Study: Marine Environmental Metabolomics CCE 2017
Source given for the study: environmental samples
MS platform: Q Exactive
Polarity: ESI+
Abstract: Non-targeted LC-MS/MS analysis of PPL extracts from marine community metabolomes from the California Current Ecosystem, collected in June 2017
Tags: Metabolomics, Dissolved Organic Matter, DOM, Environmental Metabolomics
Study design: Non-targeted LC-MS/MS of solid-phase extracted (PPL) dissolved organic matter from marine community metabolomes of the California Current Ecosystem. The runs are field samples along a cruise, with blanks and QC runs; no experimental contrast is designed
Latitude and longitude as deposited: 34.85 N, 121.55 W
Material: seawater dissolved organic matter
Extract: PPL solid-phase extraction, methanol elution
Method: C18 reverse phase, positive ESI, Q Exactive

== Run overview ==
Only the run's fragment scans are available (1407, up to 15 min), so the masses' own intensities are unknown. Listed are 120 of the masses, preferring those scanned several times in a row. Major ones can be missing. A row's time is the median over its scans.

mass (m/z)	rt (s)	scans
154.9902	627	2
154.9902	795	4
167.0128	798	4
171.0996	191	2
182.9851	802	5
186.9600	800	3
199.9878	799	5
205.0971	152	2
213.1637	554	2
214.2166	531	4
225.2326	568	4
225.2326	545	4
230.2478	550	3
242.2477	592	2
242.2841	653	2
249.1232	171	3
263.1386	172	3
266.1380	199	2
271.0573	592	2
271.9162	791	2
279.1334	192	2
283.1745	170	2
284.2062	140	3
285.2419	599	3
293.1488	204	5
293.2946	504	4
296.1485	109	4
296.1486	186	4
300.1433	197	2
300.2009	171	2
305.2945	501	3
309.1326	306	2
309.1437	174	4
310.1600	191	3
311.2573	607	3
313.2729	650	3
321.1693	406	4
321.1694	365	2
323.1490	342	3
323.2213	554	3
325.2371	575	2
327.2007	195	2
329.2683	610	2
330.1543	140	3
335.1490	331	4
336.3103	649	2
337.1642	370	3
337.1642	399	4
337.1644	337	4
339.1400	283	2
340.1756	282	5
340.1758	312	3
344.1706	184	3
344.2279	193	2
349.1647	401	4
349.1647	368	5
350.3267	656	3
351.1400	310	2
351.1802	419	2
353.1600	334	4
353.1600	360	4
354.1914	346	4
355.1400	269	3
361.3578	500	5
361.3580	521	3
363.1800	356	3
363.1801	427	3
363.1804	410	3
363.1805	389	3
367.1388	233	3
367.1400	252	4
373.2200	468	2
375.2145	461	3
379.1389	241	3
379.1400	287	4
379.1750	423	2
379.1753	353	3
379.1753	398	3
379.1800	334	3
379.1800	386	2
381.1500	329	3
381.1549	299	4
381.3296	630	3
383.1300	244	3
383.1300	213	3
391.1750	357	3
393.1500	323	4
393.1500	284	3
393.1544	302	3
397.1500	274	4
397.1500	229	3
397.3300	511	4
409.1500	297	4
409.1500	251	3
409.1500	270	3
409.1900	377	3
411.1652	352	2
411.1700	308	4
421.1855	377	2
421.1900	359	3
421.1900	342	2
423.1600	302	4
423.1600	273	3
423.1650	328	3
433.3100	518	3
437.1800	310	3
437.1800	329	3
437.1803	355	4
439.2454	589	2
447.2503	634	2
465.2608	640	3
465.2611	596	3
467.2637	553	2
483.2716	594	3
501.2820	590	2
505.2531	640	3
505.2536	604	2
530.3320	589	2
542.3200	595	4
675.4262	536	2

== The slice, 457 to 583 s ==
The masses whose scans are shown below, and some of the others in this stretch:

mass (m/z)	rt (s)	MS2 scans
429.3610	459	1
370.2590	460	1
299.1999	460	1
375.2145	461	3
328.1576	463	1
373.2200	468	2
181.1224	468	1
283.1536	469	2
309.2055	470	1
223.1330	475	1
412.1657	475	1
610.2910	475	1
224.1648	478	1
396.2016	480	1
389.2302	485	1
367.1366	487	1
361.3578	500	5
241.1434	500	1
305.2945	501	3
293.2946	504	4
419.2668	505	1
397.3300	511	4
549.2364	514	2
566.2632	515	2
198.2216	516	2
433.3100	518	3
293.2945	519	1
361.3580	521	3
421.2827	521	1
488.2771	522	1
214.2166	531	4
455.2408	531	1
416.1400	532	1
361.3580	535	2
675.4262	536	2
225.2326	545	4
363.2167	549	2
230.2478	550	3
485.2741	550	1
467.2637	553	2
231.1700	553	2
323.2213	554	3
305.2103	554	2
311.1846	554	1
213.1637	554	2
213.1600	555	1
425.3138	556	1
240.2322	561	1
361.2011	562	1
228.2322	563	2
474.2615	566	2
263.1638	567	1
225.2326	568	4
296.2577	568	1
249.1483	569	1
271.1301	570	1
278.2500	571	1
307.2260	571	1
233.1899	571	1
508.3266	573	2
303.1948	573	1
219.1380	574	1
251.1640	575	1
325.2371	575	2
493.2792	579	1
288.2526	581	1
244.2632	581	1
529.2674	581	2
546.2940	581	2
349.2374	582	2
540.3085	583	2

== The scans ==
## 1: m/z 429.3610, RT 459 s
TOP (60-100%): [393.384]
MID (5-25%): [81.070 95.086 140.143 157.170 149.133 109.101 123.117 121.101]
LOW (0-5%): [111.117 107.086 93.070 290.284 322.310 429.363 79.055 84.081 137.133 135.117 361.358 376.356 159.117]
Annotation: Losses from the precursor: HCl to 393.384. Low-mass fragments fit 157.170 C9H21N2+, 149.133 C11H17+, 140.143 C9H18N+, 123.117 C9H15+, 121.101 C9H13+, 109.101 C8H13+, 95.086 C7H11+, 81.070 C6H9+.

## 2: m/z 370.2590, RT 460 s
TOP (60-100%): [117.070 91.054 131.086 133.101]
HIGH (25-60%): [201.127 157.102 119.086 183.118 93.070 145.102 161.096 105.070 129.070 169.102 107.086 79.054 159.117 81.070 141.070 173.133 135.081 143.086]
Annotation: Composition C20H36NO5+; not identified further. Estimated probability 1.00.
Peaks:
- 79.054 = C6H7+
- 81.070 = C6H9+
- 91.054 = C7H7+
- 93.070 = C7H9+
- 105.070 = C8H9+
- 107.086 = C8H11+
- 117.070 = C9H9+
- 119.086 = C9H11+
- 129.070 = C10H9+
- 131.086 = C10H11+
- 133.101 = C10H13+
- 135.081 = C9H11O+
- 141.070 = C11H9+
- 143.086 = C11H11+
- 157.102 = C12H13+
- 159.117 = C12H15+
- 161.096 = C11H13O+
- 169.102 = C13H13+
- 173.133 = C13H17+
- 183.118 = C14H15+
- 201.127 = C14H17O+

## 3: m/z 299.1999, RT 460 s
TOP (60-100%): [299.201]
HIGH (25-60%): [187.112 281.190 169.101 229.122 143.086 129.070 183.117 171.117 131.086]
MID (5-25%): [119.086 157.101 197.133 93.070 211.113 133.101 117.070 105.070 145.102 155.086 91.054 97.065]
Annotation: Composition C20H27O2+; not identified further. Estimated probability 1.00.
Peaks:
- 91.054 = C7H7+
- 93.070 = C7H9+
- 97.065 = C6H9O+
- 105.070 = C8H9+
- 117.070 = C9H9+
- 119.086 = C9H11+
- 129.070 = C10H9+
- 131.086 = C10H11+
- 133.101 = C10H13+
- 143.086 = C11H11+
- 155.086 = C12H11+
- 157.101 = C12H13+
- 169.101 = C13H13+
- 171.117 = C13H15+
- 183.117 = C14H15+
- 187.112 = C13H15O+
- 197.133 = C15H17+
- 229.122 = C15H17O2+ (loss of C5H10)
- 281.190 = C20H25O+ (loss of H2O)
- 299.201 = C20H27O2+ (precursor)

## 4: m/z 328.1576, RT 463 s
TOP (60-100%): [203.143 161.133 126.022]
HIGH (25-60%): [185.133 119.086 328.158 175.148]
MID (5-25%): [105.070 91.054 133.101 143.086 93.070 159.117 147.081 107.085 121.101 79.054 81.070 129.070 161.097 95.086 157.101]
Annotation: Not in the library, but it fragments like FA 20:4 amide of taurine offset by -84.0939 = -C6H12. Likely C16H25NO4S, observed as [M+H]+. The link is tentative.
Peaks:
- 79.054 = C6H7+
- 81.070 = C6H9+
- 91.054 = C7H7+
- 93.070 = C7H9+
- 95.086 = C7H11+
- 105.070 = C8H9+
- 107.085 = C8H11+
- 119.086 = C9H11+
- 121.101 = C9H13+
- 126.022 = C2H8NO3S+
- 129.070 = C10H9+
- 133.101 = C10H13+
- 143.086 = C11H11+
- 157.101 = C12H13+
- 159.117 = C12H15+
- 161.097 = C11H13O+
- 161.133 = C12H17+
- 175.148 = C13H19+
- 185.133 = C14H17+
- 203.143 = C14H19O+
- 328.158 = C16H26NO4S+ (precursor)

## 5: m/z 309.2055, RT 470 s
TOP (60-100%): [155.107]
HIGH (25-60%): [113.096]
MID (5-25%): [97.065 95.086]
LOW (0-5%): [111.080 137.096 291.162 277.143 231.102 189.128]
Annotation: Composition C18H29O4+; not identified further. Estimated probability 0.99. Class: Organooxygen compounds.
Peaks:
- 95.086 = C7H11+
- 97.065 = C6H9O+
- 113.096 = C7H13O+
- 155.107 = C9H15O2+

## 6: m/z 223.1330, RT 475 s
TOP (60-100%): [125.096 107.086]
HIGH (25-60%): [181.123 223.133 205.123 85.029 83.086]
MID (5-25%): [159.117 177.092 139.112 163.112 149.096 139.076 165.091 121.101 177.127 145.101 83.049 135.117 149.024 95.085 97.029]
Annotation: Composition C13H19O3+; not identified further. Estimated probability 0.99.
Peaks:
- 83.049 = C5H7O+
- 83.086 = C6H11+
- 85.029 = C4H5O2+
- 95.085 = C7H11+
- 97.029 = C5H5O2+
- 107.086 = C8H11+
- 121.101 = C9H13+
- 125.096 = C8H13O+ (loss of C5H6O2)
- 135.117 = C10H15+ (loss of C3H4O3)
- 139.076 = C8H11O2+ (loss of C5H8O)
- 139.112 = C9H15O+ (loss of C4H4O2)
- 149.096 = C10H13O+ (loss of C3H6O2)
- 159.117 = C12H15+ (loss of CH2O2 + H2O)
- 163.112 = C11H15O+ (loss of C2H4O2)
- 165.091 = C10H13O2+ (loss of C3H6O)
- 177.092 = C11H13O2+ (loss of C2H6O)
- 177.127 = C12H17O+ (loss of CH2O2)
- 181.123 = C11H17O2+ (loss of C2H2O)
- 205.123 = C13H17O2+ (loss of H2O)
- 223.133 = C13H19O3+ (precursor)

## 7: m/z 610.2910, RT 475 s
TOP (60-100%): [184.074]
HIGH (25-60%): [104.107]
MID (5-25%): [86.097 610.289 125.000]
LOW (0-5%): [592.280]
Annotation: Ion C34H45NO7P+; neutral C34H44NO7P, RDBE 14; structure open.
Peaks:
- 86.097 = C5H12N+
- 104.107 = C5H14NO+
- 125.000 = C2H6O4P+
- 184.074 = C5H15NO4P+
- 592.280 = C34H43NO6P+ (loss of H2O)
- 610.289 = C34H45NO7P+ (precursor)

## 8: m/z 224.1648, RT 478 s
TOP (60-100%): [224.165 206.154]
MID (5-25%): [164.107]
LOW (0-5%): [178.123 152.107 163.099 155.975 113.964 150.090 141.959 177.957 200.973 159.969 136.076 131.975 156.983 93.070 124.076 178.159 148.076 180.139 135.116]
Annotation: Likely formula C13H21NO2 ([M+H]+, ion C13H22NO2+). Estimated probability 0.87.
Peaks:
- 152.107 = C9H14NO+ (loss of C4H8O)
- 164.107 = C10H14NO+ (loss of C3H8O)
- 178.123 = C11H16NO+ (loss of C2H6O)
- 206.154 = C13H20NO+ (loss of H2O)
- 224.165 = C13H22NO2+ (precursor)

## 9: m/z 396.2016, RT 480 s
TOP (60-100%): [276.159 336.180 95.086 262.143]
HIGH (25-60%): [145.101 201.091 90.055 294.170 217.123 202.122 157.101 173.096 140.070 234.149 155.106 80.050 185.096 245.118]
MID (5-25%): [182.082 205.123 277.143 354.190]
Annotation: Composition C20H30NO7+; not identified further. Estimated probability 1.00. Class: Carboxylic acids and derivatives.
Peaks:
- 80.050 = C5H6N+
- 90.055 = C3H8NO2+
- 95.086 = C7H11+
- 140.070 = C7H10NO2+
- 155.106 = C9H15O2+
- 157.101 = C12H13+
- 173.096 = C12H13O+
- 182.082 = C9H12NO3+
- 185.096 = C13H13O+
- 201.091 = C13H13O2+
- 202.122 = C13H16NO+
- 205.123 = C13H17O2+
- 217.123 = C14H17O2+
- 234.149 = C14H20NO2+
- 245.118 = C15H17O3+
- 262.143 = C15H20NO3+
- 276.159 = C16H22NO3+
- 277.143 = C16H21O4+
- 294.170 = C16H24NO4+
- 336.180 = C18H26NO5+ (loss of C2H4O2)
- 354.190 = C18H28NO6+ (loss of C2H2O)

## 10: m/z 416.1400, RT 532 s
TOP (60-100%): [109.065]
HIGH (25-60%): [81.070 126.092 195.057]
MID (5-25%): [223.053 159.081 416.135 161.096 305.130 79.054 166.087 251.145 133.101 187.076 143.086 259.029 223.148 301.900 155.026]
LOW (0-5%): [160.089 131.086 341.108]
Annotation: Best ion formula, uncertain: C20H28Cl2NO4+. Estimated probability 0.62.
Peaks:
- 79.054 = C6H7+
- 81.070 = C6H9+
- 109.065 = C7H9O+
- 126.092 = C7H12NO+
- 131.086 = C10H11+
- 133.101 = C10H13+
- 143.086 = C11H11+
- 155.026 = C8H8ClO+
- 159.081 = C11H11O+
- 160.089 = C8H15ClN+
- 161.096 = C11H13O+
- 166.087 = C9H12NO2+
- 187.076 = C12H11O2+
- 195.057 = C11H12ClO+
- 223.053 = C12H12ClO2+
- 223.148 = C17H19+
- 259.029 = C12H13Cl2O2+
- 305.130 = C18H22ClO2+
- 341.108 = C18H23Cl2O2+ (loss of C2H5NO2)
- 416.135 = C20H28Cl2NO4+ (precursor)

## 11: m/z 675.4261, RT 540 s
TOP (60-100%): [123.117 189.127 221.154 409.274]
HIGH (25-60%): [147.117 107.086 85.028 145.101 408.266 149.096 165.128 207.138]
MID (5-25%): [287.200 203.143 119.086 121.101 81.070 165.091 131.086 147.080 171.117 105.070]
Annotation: Ranked ion formulas (unconfirmed): C42H59O7+ 0.60. The first would be C42H58O7 as [M+H]+. Assuming C42H59O7+: peaks explained: 409.274 C27H37O3+, 287.200 C19H27O2+, 221.154 C14H21O2+, 207.138 C13H19O2+, 203.143 C14H19O+, 189.127 C13H17O+, 171.117 C13H15+, 165.128 C11H17O+, 165.091 C10H13O2+, 149.096 C10H13O+, 147.117 C11H15+, 147.080 C10H11O+, 131.086 C10H11+, 123.117 C9H15+, 121.101 C9H13+, 119.086 C9H11+, 107.086 C8H11+, 105.070 C8H9+, 85.028 C4H5O2+, 81.070 C6H9+.

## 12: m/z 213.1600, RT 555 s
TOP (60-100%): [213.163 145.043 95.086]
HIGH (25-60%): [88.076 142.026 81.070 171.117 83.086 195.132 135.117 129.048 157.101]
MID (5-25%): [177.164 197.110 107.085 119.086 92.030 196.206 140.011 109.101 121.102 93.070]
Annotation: Best ion formula, uncertain: C11H21N2O2+. The call may need more than this one scan.

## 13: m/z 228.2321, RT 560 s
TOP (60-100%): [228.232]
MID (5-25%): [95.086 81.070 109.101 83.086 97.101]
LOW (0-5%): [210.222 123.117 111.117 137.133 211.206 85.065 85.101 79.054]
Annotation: Likely formula C14H29NO ([M+H]+, ion C14H30NO+). Estimated probability 0.85.
Peaks:
- 81.070 = C6H9+
- 83.086 = C6H11+
- 85.065 = C5H9O+
- 85.101 = C6H13+
- 95.086 = C7H11+
- 97.101 = C7H13+
- 109.101 = C8H13+
- 111.117 = C8H15+
- 123.117 = C9H15+
- 210.222 = C14H28N+ (loss of H2O)
- 211.206 = C14H27O+ (loss of NH3)
- 228.232 = C14H30NO+ (precursor)

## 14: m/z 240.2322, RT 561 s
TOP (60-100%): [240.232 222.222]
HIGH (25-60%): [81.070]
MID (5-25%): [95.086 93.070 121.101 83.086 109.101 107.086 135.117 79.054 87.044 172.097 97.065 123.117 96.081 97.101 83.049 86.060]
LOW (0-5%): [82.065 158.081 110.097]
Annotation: Composition C15H30NO+; not identified further. Estimated probability 0.99.
Peaks:
- 79.054 = C6H7+
- 81.070 = C6H9+
- 83.049 = C5H7O+
- 83.086 = C6H11+
- 86.060 = C4H8NO+
- 93.070 = C7H9+
- 95.086 = C7H11+
- 96.081 = C6H10N+
- 97.065 = C6H9O+
- 97.101 = C7H13+
- 107.086 = C8H11+
- 109.101 = C8H13+
- 121.101 = C9H13+
- 123.117 = C9H15+
- 222.222 = C15H28N+ (loss of H2O)
- 240.232 = C15H30NO+ (precursor)

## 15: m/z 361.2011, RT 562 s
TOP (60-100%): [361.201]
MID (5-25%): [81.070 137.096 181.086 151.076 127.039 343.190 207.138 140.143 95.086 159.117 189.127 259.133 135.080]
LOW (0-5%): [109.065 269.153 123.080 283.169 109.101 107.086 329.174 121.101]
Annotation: Composition C21H29O5+; not identified further. Estimated probability 1.00.
Peaks:
- 81.070 = C6H9+
- 95.086 = C7H11+
- 107.086 = C8H11+
- 109.065 = C7H9O+
- 109.101 = C8H13+
- 121.101 = C9H13+
- 123.080 = C8H11O+
- 127.039 = C6H7O3+
- 135.080 = C9H11O+
- 137.096 = C9H13O+
- 151.076 = C9H11O2+
- 159.117 = C12H15+
- 181.086 = C10H13O3+
- 189.127 = C13H17O+
- 207.138 = C13H19O2+
- 259.133 = C16H19O3+
- 269.153 = C18H21O2+ (loss of C3H8O3)
- 283.169 = C19H23O2+ (loss of C2H6O3)
- 329.174 = C20H25O4+ (loss of CH4O)
- 343.190 = C21H27O4+ (loss of H2O)
- 361.201 = C21H29O5+ (precursor)

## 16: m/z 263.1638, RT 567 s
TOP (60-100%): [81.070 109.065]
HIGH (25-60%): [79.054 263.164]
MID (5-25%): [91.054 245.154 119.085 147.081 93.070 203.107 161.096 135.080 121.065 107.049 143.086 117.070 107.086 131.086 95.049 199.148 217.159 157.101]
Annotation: Composition C16H23O3+; not identified further. Estimated probability 1.00.
Peaks:
- 79.054 = C6H7+
- 81.070 = C6H9+
- 91.054 = C7H7+
- 93.070 = C7H9+
- 95.049 = C6H7O+
- 107.049 = C7H7O+
- 107.086 = C8H11+
- 109.065 = C7H9O+
- 117.070 = C9H9+
- 119.085 = C9H11+
- 121.065 = C8H9O+
- 131.086 = C10H11+
- 135.080 = C9H11O+
- 143.086 = C11H11+
- 147.081 = C10H11O+
- 157.101 = C12H13+
- 161.096 = C11H13O+
- 199.148 = C15H19+ (loss of CH2O2 + H2O)
- 203.107 = C13H15O2+ (loss of C3H8O)
- 217.159 = C15H21O+ (loss of CH2O2)
- 245.154 = C16H21O2+ (loss of H2O)
- 263.164 = C16H23O3+ (precursor)

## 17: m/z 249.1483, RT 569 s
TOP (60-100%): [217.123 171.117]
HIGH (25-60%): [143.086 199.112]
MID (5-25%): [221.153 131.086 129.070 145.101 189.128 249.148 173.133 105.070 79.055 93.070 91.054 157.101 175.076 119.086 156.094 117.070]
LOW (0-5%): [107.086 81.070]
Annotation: Likely formula C15H20O3 ([M+H]+, ion C15H21O3+). Estimated probability 0.71.
Peaks:
- 79.055 = C6H7+
- 91.054 = C7H7+
- 93.070 = C7H9+
- 105.070 = C8H9+
- 107.086 = C8H11+
- 117.070 = C9H9+
- 119.086 = C9H11+
- 129.070 = C10H9+
- 131.086 = C10H11+
- 143.086 = C11H11+
- 157.101 = C12H13+ (loss of C3H8O3)
- 171.117 = C13H15+ (loss of C2H6O3)
- 173.133 = C13H17+ (loss of C2H4O3)
- 175.076 = C11H11O2+ (loss of C4H10O)
- 189.128 = C13H17O+ (loss of C2H4O2)
- 199.112 = C14H15O+
- 217.123 = C14H17O2+ (loss of CH4O)
- 221.153 = C14H21O2+ (loss of CO)
- 249.148 = C15H21O3+ (precursor)

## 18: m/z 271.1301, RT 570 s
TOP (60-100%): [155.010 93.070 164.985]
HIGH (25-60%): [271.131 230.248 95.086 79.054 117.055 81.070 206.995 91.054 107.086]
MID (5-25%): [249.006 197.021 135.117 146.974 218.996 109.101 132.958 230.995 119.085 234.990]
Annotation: Elutes with scan 17, and the two masses fit one molecule, C15H20O3, as [M+H]+ there and [M+Na]+ here. So this ion is probably C15H20NaO3+.
Peaks:
- 79.054 = C6H7+
- 81.070 = C6H9+
- 91.054 = C7H7+
- 93.070 = C7H9+
- 95.086 = C7H11+
- 107.086 = C8H11+
- 109.101 = C8H13+
- 117.055 = C5H9O3+
- 119.085 = C9H11+
- 135.117 = C10H15+
- 271.131 = C15H20NaO3+ (precursor)

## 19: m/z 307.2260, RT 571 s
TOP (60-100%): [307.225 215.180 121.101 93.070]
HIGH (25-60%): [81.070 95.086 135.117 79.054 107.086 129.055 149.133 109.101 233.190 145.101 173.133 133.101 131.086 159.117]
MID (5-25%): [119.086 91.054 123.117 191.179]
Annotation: Composition C19H31O3+; not identified further. Estimated probability 0.96.
Peaks:
- 79.054 = C6H7+
- 81.070 = C6H9+
- 91.054 = C7H7+
- 93.070 = C7H9+
- 95.086 = C7H11+
- 107.086 = C8H11+
- 109.101 = C8H13+
- 119.086 = C9H11+
- 121.101 = C9H13+
- 123.117 = C9H15+
- 129.055 = C6H9O3+
- 131.086 = C10H11+
- 133.101 = C10H13+
- 135.117 = C10H15+
- 149.133 = C11H17+
- 159.117 = C12H15+
- 173.133 = C13H17+
- 191.179 = C14H23+
- 215.180 = C16H23+ (loss of C3H8O3)
- 233.190 = C16H25O+ (loss of C3H6O2)
- 307.225 = C19H31O3+ (precursor)

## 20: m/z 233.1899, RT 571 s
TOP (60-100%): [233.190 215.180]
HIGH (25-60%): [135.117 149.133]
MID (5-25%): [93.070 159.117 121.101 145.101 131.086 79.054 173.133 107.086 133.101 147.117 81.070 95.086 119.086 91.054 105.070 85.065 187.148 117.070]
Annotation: Composition C16H25O+; not identified further. Estimated probability 1.00.
Peaks:
- 79.054 = C6H7+
- 81.070 = C6H9+
- 85.065 = C5H9O+
- 91.054 = C7H7+
- 93.070 = C7H9+
- 95.086 = C7H11+
- 105.070 = C8H9+
- 107.086 = C8H11+
- 117.070 = C9H9+
- 119.086 = C9H11+
- 121.101 = C9H13+
- 131.086 = C10H11+
- 133.101 = C10H13+
- 135.117 = C10H15+ (loss of C6H10O)
- 147.117 = C11H15+ (loss of C5H10O)
- 149.133 = C11H17+ (loss of C5H8O)
- 159.117 = C12H15+ (loss of C4H10O)
- 173.133 = C13H17+ (loss of C3H8O)
- 187.148 = C14H19+ (loss of C2H6O)
- 215.180 = C16H23+ (loss of H2O)
- 233.190 = C16H25O+ (precursor)

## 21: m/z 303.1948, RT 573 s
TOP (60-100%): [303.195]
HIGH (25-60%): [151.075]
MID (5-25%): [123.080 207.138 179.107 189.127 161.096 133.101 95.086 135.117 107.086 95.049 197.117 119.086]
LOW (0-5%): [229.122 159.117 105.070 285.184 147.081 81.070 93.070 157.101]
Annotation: Composition C19H27O3+; not identified further. Estimated probability 1.00.
Peaks:
- 81.070 = C6H9+
- 93.070 = C7H9+
- 95.049 = C6H7O+
- 95.086 = C7H11+
- 105.070 = C8H9+
- 107.086 = C8H11+
- 119.086 = C9H11+
- 123.080 = C8H11O+
- 133.101 = C10H13+
- 135.117 = C10H15+
- 147.081 = C10H11O+
- 151.075 = C9H11O2+
- 157.101 = C12H13+
- 159.117 = C12H15+
- 161.096 = C11H13O+
- 179.107 = C11H15O2+
- 189.127 = C13H17O+
- 197.117 = C11H17O3+
- 207.138 = C13H19O2+ (loss of C6H8O)
- 229.122 = C15H17O2+ (loss of C4H10O)
- 285.184 = C19H25O2+ (loss of H2O)
- 303.195 = C19H27O3+ (precursor)

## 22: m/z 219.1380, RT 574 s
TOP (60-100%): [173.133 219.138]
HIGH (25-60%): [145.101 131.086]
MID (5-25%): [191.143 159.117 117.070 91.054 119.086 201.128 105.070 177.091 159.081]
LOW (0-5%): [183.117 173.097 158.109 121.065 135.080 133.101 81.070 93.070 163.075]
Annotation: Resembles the [M+H-H2O]+ spectrum of parthenolide (C=C1C(=O)OC2C1CCC(C)=CCCC1(C)OC21, m/z 231.1380); the precursor differs by -C. That gives C14H19O2+. The scaffold is a hypothesis.
Peaks:
- 81.070 = C6H9+
- 91.054 = C7H7+
- 93.070 = C7H9+
- 105.070 = C8H9+
- 117.070 = C9H9+
- 119.086 = C9H11+
- 121.065 = C8H9O+ (loss of C6H10O)
- 131.086 = C10H11+ (loss of C4H8O2)
- 133.101 = C10H13+ (loss of C4H6O2)
- 135.080 = C9H11O+ (loss of C5H8O)
- 159.081 = C11H11O+ (loss of C3H8O)
- 159.117 = C12H15+ (loss of C2H4O2)
- 163.075 = C10H11O2+ (loss of C4H8)
- 173.097 = C12H13O+ (loss of C2H6O)
- 173.133 = C13H17+ (loss of CH2O2)
- 177.091 = C11H13O2+ (loss of C3H6)
- 183.117 = C14H15+ (loss of 2 H2O)
- 191.143 = C13H19O+ (loss of CO)
- 201.128 = C14H17O+ (loss of H2O)
- 219.138 = C14H19O2+ (precursor)

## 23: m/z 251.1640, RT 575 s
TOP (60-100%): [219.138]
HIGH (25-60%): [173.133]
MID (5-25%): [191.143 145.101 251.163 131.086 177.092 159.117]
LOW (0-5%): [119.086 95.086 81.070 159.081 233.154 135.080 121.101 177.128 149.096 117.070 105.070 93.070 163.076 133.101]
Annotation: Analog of Methyl jasmonate (CCC=CCC1C(=O)CCC1CC(=O)OC); mass difference +26.0157, +C2H2. So [M+H]+ of C15H22O3. Suggests C2H2 more (two carbons and a double bond). Treat the relationship as a lead only.
Peaks:
- 81.070 = C6H9+
- 93.070 = C7H9+
- 95.086 = C7H11+
- 105.070 = C8H9+
- 117.070 = C9H9+
- 119.086 = C9H11+
- 121.101 = C9H13+
- 131.086 = C10H11+
- 133.101 = C10H13+
- 135.080 = C9H11O+
- 149.096 = C10H13O+
- 159.117 = C12H15+ (loss of C3H8O3)
- 163.076 = C10H11O2+ (loss of C5H12O)
- 173.133 = C13H17+ (loss of C2H6O3)
- 177.092 = C11H13O2+ (loss of C4H10O)
- 177.128 = C12H17O+ (loss of C3H6O2)
- 191.143 = C13H19O+ (loss of C2H4O2)
- 219.138 = C14H19O2+ (loss of CH4O)
- 233.154 = C15H21O2+ (loss of H2O)
- 251.163 = C15H23O3+ (precursor)

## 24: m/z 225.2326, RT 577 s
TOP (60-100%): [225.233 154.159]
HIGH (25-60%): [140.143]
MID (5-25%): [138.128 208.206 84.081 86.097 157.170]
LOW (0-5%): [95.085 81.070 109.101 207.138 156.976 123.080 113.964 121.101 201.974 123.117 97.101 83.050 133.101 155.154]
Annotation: Likely formula C14H28N2 ([M+H]+, ion C14H29N2+). Estimated probability 0.95.
Peaks:
- 84.081 = C5H10N+
- 86.097 = C5H12N+
- 95.085 = C7H11+
- 138.128 = C9H16N+ (loss of C5H13N)
- 140.143 = C9H18N+ (loss of C5H11N)
- 154.159 = C10H20N+ (loss of C4H9N)
- 157.170 = C9H21N2+ (loss of C5H8)
- 208.206 = C14H26N+ (loss of NH3)
- 225.233 = C14H29N2+ (precursor)

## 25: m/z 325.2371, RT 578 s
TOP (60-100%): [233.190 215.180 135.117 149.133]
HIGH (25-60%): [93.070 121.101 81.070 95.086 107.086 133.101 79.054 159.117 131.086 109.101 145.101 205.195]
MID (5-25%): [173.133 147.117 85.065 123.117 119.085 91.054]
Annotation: Composition C19H33O4+; not identified further. Estimated probability 1.00.
Peaks:
- 79.054 = C6H7+
- 81.070 = C6H9+
- 85.065 = C5H9O+
- 91.054 = C7H7+
- 93.070 = C7H9+
- 95.086 = C7H11+
- 107.086 = C8H11+
- 109.101 = C8H13+
- 119.085 = C9H11+
- 121.101 = C9H13+
- 123.117 = C9H15+
- 131.086 = C10H11+
- 133.101 = C10H13+
- 135.117 = C10H15+
- 147.117 = C11H15+
- 149.133 = C11H17+
- 159.117 = C12H15+
- 173.133 = C13H17+
- 205.195 = C15H25+
- 215.180 = C16H23+
- 233.190 = C16H25O+ (loss of C3H8O3)

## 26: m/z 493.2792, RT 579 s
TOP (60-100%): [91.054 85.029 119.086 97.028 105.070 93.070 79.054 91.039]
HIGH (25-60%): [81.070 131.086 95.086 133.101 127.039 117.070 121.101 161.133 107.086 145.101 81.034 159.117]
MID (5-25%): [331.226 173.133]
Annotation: Composition C27H41O8+; not identified further. Estimated probability 0.97.
Peaks:
- 79.054 = C6H7+
- 81.034 = C5H5O+
- 81.070 = C6H9+
- 85.029 = C4H5O2+
- 91.039 = C3H7O3+
- 91.054 = C7H7+
- 93.070 = C7H9+
- 95.086 = C7H11+
- 97.028 = C5H5O2+
- 105.070 = C8H9+
- 107.086 = C8H11+
- 117.070 = C9H9+
- 119.086 = C9H11+
- 121.101 = C9H13+
- 127.039 = C6H7O3+
- 131.086 = C10H11+
- 133.101 = C10H13+
- 159.117 = C12H15+
- 161.133 = C12H17+
- 173.133 = C13H17+
- 331.226 = C21H31O3+

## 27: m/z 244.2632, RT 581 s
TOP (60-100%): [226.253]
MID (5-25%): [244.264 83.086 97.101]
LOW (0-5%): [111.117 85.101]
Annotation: Composition C15H34NO+; not identified further. Estimated probability 1.00.
Peaks:
- 83.086 = C6H11+
- 97.101 = C7H13+
- 226.253 = C15H32N+ (loss of H2O)
- 244.264 = C15H34NO+ (precursor)

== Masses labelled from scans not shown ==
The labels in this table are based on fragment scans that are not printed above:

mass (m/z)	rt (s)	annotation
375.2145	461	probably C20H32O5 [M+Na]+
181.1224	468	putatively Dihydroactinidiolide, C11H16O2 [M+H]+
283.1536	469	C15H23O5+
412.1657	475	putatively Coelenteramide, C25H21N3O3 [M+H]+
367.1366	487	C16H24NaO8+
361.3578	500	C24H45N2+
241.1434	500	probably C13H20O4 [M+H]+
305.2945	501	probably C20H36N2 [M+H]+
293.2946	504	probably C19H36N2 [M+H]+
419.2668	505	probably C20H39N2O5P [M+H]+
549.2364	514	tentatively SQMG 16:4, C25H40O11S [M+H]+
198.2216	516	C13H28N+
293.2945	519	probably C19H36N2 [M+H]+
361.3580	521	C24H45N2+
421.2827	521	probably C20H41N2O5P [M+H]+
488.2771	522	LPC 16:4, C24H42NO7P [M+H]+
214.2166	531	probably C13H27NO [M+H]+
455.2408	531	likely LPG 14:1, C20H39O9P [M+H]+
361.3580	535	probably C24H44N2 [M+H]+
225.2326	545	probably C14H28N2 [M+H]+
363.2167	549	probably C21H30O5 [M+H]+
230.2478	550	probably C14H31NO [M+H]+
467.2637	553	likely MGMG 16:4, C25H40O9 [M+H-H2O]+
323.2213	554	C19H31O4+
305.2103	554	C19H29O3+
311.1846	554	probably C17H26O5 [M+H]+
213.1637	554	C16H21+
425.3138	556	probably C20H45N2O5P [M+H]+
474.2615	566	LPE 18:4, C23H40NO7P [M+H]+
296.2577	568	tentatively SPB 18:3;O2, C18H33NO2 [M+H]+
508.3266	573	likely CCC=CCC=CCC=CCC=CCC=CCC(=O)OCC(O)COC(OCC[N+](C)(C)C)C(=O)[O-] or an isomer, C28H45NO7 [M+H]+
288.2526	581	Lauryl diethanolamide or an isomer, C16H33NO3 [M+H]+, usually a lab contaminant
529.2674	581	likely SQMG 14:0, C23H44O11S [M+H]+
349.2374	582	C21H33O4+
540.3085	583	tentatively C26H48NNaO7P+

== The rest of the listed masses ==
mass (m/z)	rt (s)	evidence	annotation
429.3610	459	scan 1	unassigned
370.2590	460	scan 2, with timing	probably [M+NH4]+ of the molecule that gives 375.2145 (C20H32O5)
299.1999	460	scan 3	C20H27O2+
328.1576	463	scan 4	probably C16H25NO4S [M+H]+
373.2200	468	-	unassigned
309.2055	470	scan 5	C18H29O4+
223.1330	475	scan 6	C13H19O3+
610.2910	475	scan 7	C34H45NO7P+
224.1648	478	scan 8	probably C13H21NO2 [M+H]+
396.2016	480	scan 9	C20H30NO7+
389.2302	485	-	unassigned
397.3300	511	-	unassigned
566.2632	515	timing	probably [M+NH4]+ of the molecule that gives 549.2364 (tentatively SQMG 16:4)
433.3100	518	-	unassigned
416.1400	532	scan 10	tentatively C20H28Cl2NO4+
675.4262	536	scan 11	unassigned
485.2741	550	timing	probably [M+H]+ of the molecule that gives 467.2637 (likely MGMG 16:4)
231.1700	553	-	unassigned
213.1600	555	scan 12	tentatively C11H21N2O2+
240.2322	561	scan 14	C15H30NO+
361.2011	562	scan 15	C21H29O5+
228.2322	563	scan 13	probably C14H29NO [M+H]+
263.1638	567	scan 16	C16H23O3+
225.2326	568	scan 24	probably C14H28N2 [M+H]+
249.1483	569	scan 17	probably C15H20O3 [M+H]+
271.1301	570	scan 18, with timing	probably [M+Na]+ of the molecule that gives 249.1483 (C15H20O3)
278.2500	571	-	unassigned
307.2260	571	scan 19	C19H31O3+
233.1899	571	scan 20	C16H25O+
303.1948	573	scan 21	C19H27O3+
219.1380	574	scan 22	C14H19O2+
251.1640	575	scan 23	probably C15H22O3 [M+H]+
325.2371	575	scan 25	C19H33O4+
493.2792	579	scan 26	C27H41O8+
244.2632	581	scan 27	C15H34NO+
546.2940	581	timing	probably [M+NH4]+ of the molecule that gives 529.2674 (likely SQMG 14:0)

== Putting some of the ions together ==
- At 461 s, 2 masses probably come from one molecule, C20H32O5: 375.2145 [M+Na]+ and 370.2590 [M+NH4]+.
- At 514 s, 2 masses probably come from one molecule, tentatively SQMG 16:4 (C25H40O11S): 549.2364 [M+H]+ and 566.2632 [M+NH4]+.
- At 553 s, 2 masses probably come from one molecule, likely MGMG 16:4 (C25H40O9): 467.2637 [M+H-H2O]+ and 485.2741 [M+H]+.
- At 569 s, 2 masses probably come from one molecule, C15H20O3: 249.1483 [M+H]+ and 271.1301 [M+Na]+.
- At 581 s, 2 masses probably come from one molecule, likely SQMG 14:0 (C23H44O11S): 529.2674 [M+H]+ and 546.2940 [M+NH4]+.